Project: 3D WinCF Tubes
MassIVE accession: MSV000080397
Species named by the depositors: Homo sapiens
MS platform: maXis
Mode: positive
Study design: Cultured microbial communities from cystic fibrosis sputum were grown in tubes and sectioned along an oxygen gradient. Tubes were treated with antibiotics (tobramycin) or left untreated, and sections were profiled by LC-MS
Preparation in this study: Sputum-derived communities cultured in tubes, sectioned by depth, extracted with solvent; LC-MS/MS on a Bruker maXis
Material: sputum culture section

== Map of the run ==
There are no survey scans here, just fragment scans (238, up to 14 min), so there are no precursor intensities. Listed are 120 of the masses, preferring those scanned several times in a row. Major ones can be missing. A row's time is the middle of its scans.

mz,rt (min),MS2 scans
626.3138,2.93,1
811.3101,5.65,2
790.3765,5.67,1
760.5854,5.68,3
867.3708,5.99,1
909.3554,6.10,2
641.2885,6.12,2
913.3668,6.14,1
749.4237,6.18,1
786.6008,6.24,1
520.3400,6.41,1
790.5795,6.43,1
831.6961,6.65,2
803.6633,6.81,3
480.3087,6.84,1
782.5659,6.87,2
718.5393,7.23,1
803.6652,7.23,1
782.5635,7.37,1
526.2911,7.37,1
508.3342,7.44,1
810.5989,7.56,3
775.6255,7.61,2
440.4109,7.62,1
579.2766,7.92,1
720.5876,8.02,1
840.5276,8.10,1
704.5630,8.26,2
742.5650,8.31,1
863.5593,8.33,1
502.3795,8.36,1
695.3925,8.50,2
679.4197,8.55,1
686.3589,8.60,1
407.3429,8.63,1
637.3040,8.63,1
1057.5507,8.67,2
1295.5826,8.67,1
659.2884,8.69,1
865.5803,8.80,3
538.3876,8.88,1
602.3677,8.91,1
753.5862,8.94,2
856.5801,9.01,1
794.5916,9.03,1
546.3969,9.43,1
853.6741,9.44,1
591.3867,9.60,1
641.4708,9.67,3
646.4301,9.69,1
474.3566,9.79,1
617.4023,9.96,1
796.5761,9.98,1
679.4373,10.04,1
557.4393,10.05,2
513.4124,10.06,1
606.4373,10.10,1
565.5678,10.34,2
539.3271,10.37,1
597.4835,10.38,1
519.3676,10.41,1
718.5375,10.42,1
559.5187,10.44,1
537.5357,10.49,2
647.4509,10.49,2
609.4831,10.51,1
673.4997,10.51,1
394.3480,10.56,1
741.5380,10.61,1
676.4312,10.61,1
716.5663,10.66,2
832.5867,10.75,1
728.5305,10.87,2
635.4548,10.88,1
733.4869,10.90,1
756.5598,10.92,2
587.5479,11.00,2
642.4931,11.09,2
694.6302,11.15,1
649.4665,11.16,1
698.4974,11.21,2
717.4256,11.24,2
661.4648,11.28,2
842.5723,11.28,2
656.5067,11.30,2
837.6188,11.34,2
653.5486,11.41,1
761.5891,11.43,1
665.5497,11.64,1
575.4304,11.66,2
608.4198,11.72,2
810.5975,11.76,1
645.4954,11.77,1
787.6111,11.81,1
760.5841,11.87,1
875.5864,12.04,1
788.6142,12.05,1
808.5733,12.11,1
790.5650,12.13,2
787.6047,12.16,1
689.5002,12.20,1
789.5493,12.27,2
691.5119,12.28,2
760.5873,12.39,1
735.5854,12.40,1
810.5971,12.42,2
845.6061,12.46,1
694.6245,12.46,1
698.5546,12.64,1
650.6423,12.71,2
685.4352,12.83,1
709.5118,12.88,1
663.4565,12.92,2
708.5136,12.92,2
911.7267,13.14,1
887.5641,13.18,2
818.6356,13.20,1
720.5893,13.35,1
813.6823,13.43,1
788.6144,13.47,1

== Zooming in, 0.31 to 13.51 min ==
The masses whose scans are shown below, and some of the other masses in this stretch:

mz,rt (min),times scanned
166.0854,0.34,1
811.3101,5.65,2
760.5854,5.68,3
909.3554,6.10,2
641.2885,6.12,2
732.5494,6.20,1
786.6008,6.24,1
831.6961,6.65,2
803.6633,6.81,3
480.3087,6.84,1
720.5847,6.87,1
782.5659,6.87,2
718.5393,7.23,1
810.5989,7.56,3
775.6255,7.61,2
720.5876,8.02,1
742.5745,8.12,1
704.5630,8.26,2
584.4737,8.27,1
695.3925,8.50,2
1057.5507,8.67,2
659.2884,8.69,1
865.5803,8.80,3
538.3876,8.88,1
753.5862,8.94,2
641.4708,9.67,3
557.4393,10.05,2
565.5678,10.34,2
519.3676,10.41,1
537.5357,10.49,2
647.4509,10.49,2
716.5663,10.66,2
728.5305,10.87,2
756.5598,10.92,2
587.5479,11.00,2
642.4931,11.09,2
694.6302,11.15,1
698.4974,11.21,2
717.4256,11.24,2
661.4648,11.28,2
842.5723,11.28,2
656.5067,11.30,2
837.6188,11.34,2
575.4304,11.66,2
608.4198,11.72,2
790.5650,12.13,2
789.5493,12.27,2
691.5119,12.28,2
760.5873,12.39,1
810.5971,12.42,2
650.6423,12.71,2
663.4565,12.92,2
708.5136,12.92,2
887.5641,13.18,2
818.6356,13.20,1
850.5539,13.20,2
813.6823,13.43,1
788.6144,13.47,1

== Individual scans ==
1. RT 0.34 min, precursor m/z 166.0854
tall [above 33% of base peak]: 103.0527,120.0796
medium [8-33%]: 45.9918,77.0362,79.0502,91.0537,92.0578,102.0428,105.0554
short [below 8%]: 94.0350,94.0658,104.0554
Level 3: C9H11NO2 | [M+H]+ | Phenylalanine or isomer | NC(Cc1ccccc1)C(=O)O.
Peak assignments:
m/z 120.0796 C8H10N+
m/z 103.0527 C8H7+
m/z 91.0537 C7H7+

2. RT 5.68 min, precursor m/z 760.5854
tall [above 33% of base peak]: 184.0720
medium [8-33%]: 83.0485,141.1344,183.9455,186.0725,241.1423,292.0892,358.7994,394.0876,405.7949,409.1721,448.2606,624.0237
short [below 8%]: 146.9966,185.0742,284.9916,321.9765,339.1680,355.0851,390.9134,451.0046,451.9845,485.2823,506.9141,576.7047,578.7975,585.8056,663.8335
[M+H]+ of PC 34:1, C42H82NO8P (rule-based lipid annotation).
Peak assignments:
m/z 339.1680 C18H28O4P+
m/z 241.1423 C13H21O4+
m/z 83.0485 C5H7O+

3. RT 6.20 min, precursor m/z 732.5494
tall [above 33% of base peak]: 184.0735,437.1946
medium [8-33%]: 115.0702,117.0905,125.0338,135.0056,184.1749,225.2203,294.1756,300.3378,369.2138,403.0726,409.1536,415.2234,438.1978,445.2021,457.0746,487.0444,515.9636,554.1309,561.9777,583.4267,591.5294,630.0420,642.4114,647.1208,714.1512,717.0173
Formula only (level 4): ion C40H79NO8P+; adduct uncertain.
Peak assignments:
m/z 591.5294 C38H71O4+
m/z 583.4267 C30H64O8P+
m/z 225.2203 C15H29O+
m/z 117.0905 C6H13O2+

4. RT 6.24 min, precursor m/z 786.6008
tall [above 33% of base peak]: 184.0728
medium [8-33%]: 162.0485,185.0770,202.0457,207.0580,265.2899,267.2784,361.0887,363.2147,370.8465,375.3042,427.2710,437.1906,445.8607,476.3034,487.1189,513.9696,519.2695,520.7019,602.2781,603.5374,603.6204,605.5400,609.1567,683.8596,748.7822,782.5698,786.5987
Lipid: PC 36:2 (C44H84NO8P, [M+H]+).
Peak assignments:
m/z 786.5987 C44H85NO8P+ (precursor)
m/z 603.5374 C39H71O4+
m/z 363.2147 C21H31O5+
m/z 265.2899 C19H37+
m/z 202.0457 C4H13NO6P+

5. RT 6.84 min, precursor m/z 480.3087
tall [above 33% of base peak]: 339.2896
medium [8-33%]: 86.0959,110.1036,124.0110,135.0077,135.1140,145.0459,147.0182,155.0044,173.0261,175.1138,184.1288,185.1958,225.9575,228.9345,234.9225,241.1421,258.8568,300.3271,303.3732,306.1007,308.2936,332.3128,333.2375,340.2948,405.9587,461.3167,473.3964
LPE 18:1, C23H46NO7P, [M+H]+; lysophosphatidylethanolamine by its class-specific fragments.
Peak assignments:
m/z 339.2896 C21H39O3+
m/z 332.3128 C19H42NO3+
m/z 308.2936 C20H38NO+
m/z 300.3271 C19H42NO+
m/z 241.1421 C13H21O4+

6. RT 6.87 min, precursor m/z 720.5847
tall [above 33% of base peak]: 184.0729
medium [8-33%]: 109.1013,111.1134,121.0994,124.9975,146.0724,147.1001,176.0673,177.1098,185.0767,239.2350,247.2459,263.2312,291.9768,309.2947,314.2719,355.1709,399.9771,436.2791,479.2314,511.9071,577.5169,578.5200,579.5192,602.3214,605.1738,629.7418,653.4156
Likely the lipid PC O-32:0 (C40H82NO7P, [M+H]+).
Peak assignments:
m/z 577.5169 C37H69O4+
m/z 436.2791 C21H43NO6P+
m/z 239.2350 C16H31O+
m/z 147.1001 C7H15O3+
m/z 121.0994 C9H13+
m/z 109.1013 C8H13+

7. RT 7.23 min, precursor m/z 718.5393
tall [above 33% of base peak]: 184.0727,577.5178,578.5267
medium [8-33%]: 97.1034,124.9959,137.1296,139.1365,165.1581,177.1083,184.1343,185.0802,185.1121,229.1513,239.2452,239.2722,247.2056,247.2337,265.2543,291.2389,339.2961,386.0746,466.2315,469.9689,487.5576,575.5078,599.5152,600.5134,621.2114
Composition C39H77NO8P+; not identified further.
Peak assignments:
m/z 599.5152 C36H72O4P+
m/z 578.5267 C33H73NO4P+
m/z 577.5178 C37H69O4+
m/z 247.2056 C17H27O+
m/z 239.2722 C17H35+
m/z 185.0802 C9H13O4+

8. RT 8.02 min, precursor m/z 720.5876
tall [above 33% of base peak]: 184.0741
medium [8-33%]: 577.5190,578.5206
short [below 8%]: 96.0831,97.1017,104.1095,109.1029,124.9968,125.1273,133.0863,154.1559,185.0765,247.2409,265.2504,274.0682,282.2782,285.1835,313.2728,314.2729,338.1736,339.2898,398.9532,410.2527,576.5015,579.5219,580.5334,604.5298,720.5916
[M+H]+ of PC O-32:0, C40H82NO7P (rule-based lipid annotation). Only the total of carbons and double bonds is known.
Peak assignments:
m/z 720.5916 C40H83NO7P+ (precursor)
m/z 578.5206 C33H73NO4P+
m/z 577.5190 C37H69O4+
m/z 282.2782 C18H36NO+
m/z 265.2504 C18H33O+
m/z 97.1017 C7H13+

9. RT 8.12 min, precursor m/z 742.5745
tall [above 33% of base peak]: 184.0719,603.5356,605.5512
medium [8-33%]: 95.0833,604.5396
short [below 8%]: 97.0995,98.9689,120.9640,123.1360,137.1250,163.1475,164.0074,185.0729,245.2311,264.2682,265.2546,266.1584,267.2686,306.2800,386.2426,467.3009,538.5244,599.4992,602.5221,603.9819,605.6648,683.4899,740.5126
ether phosphatidylcholine; PC O-34:3; C42H80NO7P; [M+H]+.
Peak assignments:
m/z 605.5512 C39H73O4+
m/z 603.5356 C39H71O4+
m/z 602.5221 C35H73NO4P+
m/z 599.4992 C39H67O4+
m/z 386.2426 C20H37NO4P+
m/z 306.2800 C20H36NO+
m/z 267.2686 C18H35O+
m/z 264.2682 C18H34N+
m/z 163.1475 C12H19+
m/z 97.0995 C7H13+

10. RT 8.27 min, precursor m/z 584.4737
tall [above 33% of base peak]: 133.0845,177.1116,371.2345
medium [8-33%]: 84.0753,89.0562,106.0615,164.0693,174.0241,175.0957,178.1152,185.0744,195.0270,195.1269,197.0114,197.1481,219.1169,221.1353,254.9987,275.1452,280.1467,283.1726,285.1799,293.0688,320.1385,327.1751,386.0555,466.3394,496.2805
Ion C30H66NO9+, likely [M+NH4]+ of C30H62O9; structure open.

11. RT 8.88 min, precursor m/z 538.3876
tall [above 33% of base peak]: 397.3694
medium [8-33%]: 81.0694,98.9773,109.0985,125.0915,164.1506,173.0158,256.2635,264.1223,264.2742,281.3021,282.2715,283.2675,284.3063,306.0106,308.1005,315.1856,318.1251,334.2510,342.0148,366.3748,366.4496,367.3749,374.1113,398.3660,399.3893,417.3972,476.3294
Fragments are those of a lysophosphatidylethanolamine. Mass fits LPE 22:0, C27H56NO7P, as [M+H]+.
Peak assignments:
m/z 397.3694 C25H49O3+
m/z 366.3748 C24H48NO+
m/z 334.2510 C17H37NO3P+
m/z 256.2635 C16H34NO+
m/z 81.0694 C6H9+

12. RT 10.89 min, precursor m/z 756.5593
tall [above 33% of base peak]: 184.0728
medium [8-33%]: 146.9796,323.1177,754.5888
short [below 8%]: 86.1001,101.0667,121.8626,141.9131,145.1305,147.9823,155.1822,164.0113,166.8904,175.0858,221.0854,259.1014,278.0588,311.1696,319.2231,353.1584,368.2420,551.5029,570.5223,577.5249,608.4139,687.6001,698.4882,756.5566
Tentatively the lipid PC 34:3 (C42H78NO8P, [M+H]+). A better scan would help confirm this.
Peak assignments:
m/z 756.5566 C42H79NO8P+ (precursor)
m/z 577.5249 C34H74O4P+
m/z 570.5223 C38H68NO2+
m/z 551.5029 C35H67O4+
m/z 368.2420 C20H34NO5+
m/z 319.2231 C20H31O3+

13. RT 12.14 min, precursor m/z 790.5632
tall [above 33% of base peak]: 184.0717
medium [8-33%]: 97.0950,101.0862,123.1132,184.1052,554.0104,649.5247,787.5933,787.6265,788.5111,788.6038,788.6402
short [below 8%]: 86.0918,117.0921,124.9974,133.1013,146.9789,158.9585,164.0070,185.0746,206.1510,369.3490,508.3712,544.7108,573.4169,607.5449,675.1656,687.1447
Tentatively the lipid PC 34:2;O2 (C42H80NO10P, [M+H]+).
Peak assignments:
m/z 607.5449 C35H76O5P+
m/z 508.3712 C26H55NO6P+
m/z 369.3490 C27H45+
m/z 133.1013 C10H13+

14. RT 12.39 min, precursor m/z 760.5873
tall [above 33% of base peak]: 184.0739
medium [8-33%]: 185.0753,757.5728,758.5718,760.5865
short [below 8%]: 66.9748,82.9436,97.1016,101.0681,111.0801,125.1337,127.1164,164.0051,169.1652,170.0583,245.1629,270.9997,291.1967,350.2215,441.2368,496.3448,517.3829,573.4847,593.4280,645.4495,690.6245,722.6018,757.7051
Likely the lipid PC 34:1 (C42H82NO8P, [M+H]+).

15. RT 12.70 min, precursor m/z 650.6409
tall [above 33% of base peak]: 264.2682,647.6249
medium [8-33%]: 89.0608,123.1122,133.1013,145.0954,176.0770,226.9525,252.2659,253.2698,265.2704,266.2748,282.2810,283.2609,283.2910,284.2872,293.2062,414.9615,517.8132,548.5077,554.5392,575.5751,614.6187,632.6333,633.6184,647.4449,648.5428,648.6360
ceramide; Cer 18:1;O2/24:0; C42H83NO3; [M+H]+. Double-bond positions are not determined.
Peak assignments:
m/z 633.6184 C42H81O3+
m/z 632.6333 C42H82NO2+
m/z 614.6187 C42H80NO+
m/z 575.5751 C39H75O2+
m/z 283.2609 C18H35O2+
m/z 264.2682 C18H34N+
m/z 252.2659 C17H34N+
m/z 133.1013 C10H13+

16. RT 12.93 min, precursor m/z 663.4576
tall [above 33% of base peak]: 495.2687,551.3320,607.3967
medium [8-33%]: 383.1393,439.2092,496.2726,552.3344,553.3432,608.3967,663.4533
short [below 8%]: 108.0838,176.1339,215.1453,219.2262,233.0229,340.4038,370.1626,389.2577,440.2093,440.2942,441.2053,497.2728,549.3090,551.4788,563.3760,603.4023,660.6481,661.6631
Composition C42H64O4P+; not identified further.

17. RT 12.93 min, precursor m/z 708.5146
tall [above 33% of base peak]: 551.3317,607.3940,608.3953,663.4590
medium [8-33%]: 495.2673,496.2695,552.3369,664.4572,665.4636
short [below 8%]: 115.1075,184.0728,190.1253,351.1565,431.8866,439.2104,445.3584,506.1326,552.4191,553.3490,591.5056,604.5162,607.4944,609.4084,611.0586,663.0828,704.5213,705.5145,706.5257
Mass differences fit C2H7N to 663.4590. Ranked ion formulas (unconfirmed): C37H75NO9P+ 0.34.

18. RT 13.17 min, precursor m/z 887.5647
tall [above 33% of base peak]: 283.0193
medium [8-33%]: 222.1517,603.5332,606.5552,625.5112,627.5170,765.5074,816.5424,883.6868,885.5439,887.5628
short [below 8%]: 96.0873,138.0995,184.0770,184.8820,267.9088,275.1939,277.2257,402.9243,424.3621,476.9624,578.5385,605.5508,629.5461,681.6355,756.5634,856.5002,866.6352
Tentatively the lipid PI 36:1 (C45H85O13P, [M+Na]+).
Peak assignments:
m/z 887.5628 C45H85NaO13P+ (precursor)
m/z 681.6355 C43H85O5+

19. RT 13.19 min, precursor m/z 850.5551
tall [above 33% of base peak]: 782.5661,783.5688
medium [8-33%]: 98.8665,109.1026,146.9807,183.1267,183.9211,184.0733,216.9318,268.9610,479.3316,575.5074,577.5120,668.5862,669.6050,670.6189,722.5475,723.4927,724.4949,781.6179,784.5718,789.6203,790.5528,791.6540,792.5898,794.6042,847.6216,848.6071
Ion formula probably C45H82NNaO10P+. Another ion of the same compound would help confirm this.
Peak assignments:
m/z 669.6050 C41H81O6+
m/z 146.9807 C2H5NaO4P+

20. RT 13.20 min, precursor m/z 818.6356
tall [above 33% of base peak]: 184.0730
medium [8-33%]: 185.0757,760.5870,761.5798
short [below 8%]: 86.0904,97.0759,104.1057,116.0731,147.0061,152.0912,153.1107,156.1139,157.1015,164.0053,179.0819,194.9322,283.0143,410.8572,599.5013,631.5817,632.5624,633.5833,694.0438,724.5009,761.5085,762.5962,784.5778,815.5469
Ion formula probably C47H90NNaO6P+. Another ion of the same compound would help confirm this.
Peak assignments:
m/z 761.5798 C44H83NaO6P+

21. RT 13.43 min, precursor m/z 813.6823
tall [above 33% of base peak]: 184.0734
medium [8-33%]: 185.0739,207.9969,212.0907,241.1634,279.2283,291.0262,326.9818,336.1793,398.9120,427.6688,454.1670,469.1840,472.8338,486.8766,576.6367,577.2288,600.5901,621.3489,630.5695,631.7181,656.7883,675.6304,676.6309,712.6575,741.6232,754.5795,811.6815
SM 42:2;O2, C47H93N2O6P, [M+H]+; sphingomyelin by its class-specific fragments. Sum composition; the individual chains are not resolved.
Peak assignments:
m/z 741.6232 C43H86N2O5P+
m/z 712.6575 C47H86NO3+
m/z 676.6309 C40H87NO4P+

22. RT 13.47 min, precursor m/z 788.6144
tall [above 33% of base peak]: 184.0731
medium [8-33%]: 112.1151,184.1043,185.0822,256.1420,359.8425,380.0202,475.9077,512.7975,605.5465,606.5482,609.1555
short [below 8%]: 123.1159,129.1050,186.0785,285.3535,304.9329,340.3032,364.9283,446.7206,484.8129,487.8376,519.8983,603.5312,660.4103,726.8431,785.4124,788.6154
phosphatidylcholine; PC 36:1; C44H86NO8P; [M+H]+.
Peak assignments:
m/z 788.6154 C44H87NO8P+ (precursor)
m/z 605.5465 C39H73O4+
m/z 603.5312 C39H71O4+
m/z 123.1159 C9H15+

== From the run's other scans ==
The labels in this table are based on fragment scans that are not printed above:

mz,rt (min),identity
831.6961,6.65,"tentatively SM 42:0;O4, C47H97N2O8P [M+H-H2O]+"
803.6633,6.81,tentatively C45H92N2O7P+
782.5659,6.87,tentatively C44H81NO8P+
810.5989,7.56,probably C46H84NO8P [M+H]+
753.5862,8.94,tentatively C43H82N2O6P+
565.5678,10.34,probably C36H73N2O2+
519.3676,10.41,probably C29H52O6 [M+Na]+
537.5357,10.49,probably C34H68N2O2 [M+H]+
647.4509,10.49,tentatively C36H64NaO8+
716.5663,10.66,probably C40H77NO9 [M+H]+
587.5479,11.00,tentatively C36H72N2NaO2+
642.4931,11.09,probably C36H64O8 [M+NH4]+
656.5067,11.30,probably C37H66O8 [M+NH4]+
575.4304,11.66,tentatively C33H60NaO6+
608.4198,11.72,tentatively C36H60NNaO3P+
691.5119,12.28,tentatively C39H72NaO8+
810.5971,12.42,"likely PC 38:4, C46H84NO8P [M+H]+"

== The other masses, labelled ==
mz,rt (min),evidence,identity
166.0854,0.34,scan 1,"tentatively Phenylalanine or an isomer, C9H11NO2 [M+H]+"
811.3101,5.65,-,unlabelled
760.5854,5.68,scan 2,"PC 34:1, C42H82NO8P [M+H]+"
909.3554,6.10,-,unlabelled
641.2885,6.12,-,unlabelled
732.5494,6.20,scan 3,C40H79NO8P+
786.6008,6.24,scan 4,"PC 36:2, C44H84NO8P [M+H]+"
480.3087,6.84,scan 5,"LPE 18:1, C23H46NO7P [M+H]+"
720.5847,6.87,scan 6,"likely PC O-32:0, C40H82NO7P [M+H]+"
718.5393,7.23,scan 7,C39H77NO8P+
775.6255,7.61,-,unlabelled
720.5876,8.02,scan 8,"PC O-32:0, C40H82NO7P [M+H]+"
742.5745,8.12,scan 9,"PC O-34:3, C42H80NO7P [M+H]+"
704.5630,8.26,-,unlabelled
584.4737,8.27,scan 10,probably C30H62O9 [M+NH4]+
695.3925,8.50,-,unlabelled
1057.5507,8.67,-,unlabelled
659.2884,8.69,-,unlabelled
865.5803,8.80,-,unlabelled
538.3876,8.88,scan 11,"LPE 22:0, C27H56NO7P [M+H]+"
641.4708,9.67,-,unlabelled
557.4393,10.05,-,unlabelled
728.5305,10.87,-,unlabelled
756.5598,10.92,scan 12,"tentatively PC 34:3, C42H78NO8P [M+H]+"
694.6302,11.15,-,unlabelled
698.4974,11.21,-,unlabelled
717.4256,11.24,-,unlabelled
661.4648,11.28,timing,probably [M+Na]+ of the molecule that gives 656.5067 (C37H66O8)
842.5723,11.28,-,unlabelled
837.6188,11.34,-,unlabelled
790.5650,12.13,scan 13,"tentatively PC 34:2;O2, C42H80NO10P [M+H]+"
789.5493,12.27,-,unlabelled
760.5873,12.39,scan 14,"likely PC 34:1, C42H82NO8P [M+H]+"
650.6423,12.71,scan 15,"Cer 18:1;O2/24:0, C42H83NO3 [M+H]+"
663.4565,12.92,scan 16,probably C42H64O4P+
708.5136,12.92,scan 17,unlabelled
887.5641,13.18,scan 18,"tentatively PI 36:1, C45H85O13P [M+Na]+"
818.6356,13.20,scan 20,tentatively C47H90NNaO6P+
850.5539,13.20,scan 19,tentatively C45H82NNaO10P+
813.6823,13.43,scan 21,"SM 42:2;O2, C47H93N2O6P [M+H]+"
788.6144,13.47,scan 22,"PC 36:1, C44H86NO8P [M+H]+"

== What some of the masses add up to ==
- At 11.30 min, 2 masses probably come from one molecule, C37H66O8: 656.5067 [M+NH4]+ and 661.4648 [M+Na]+.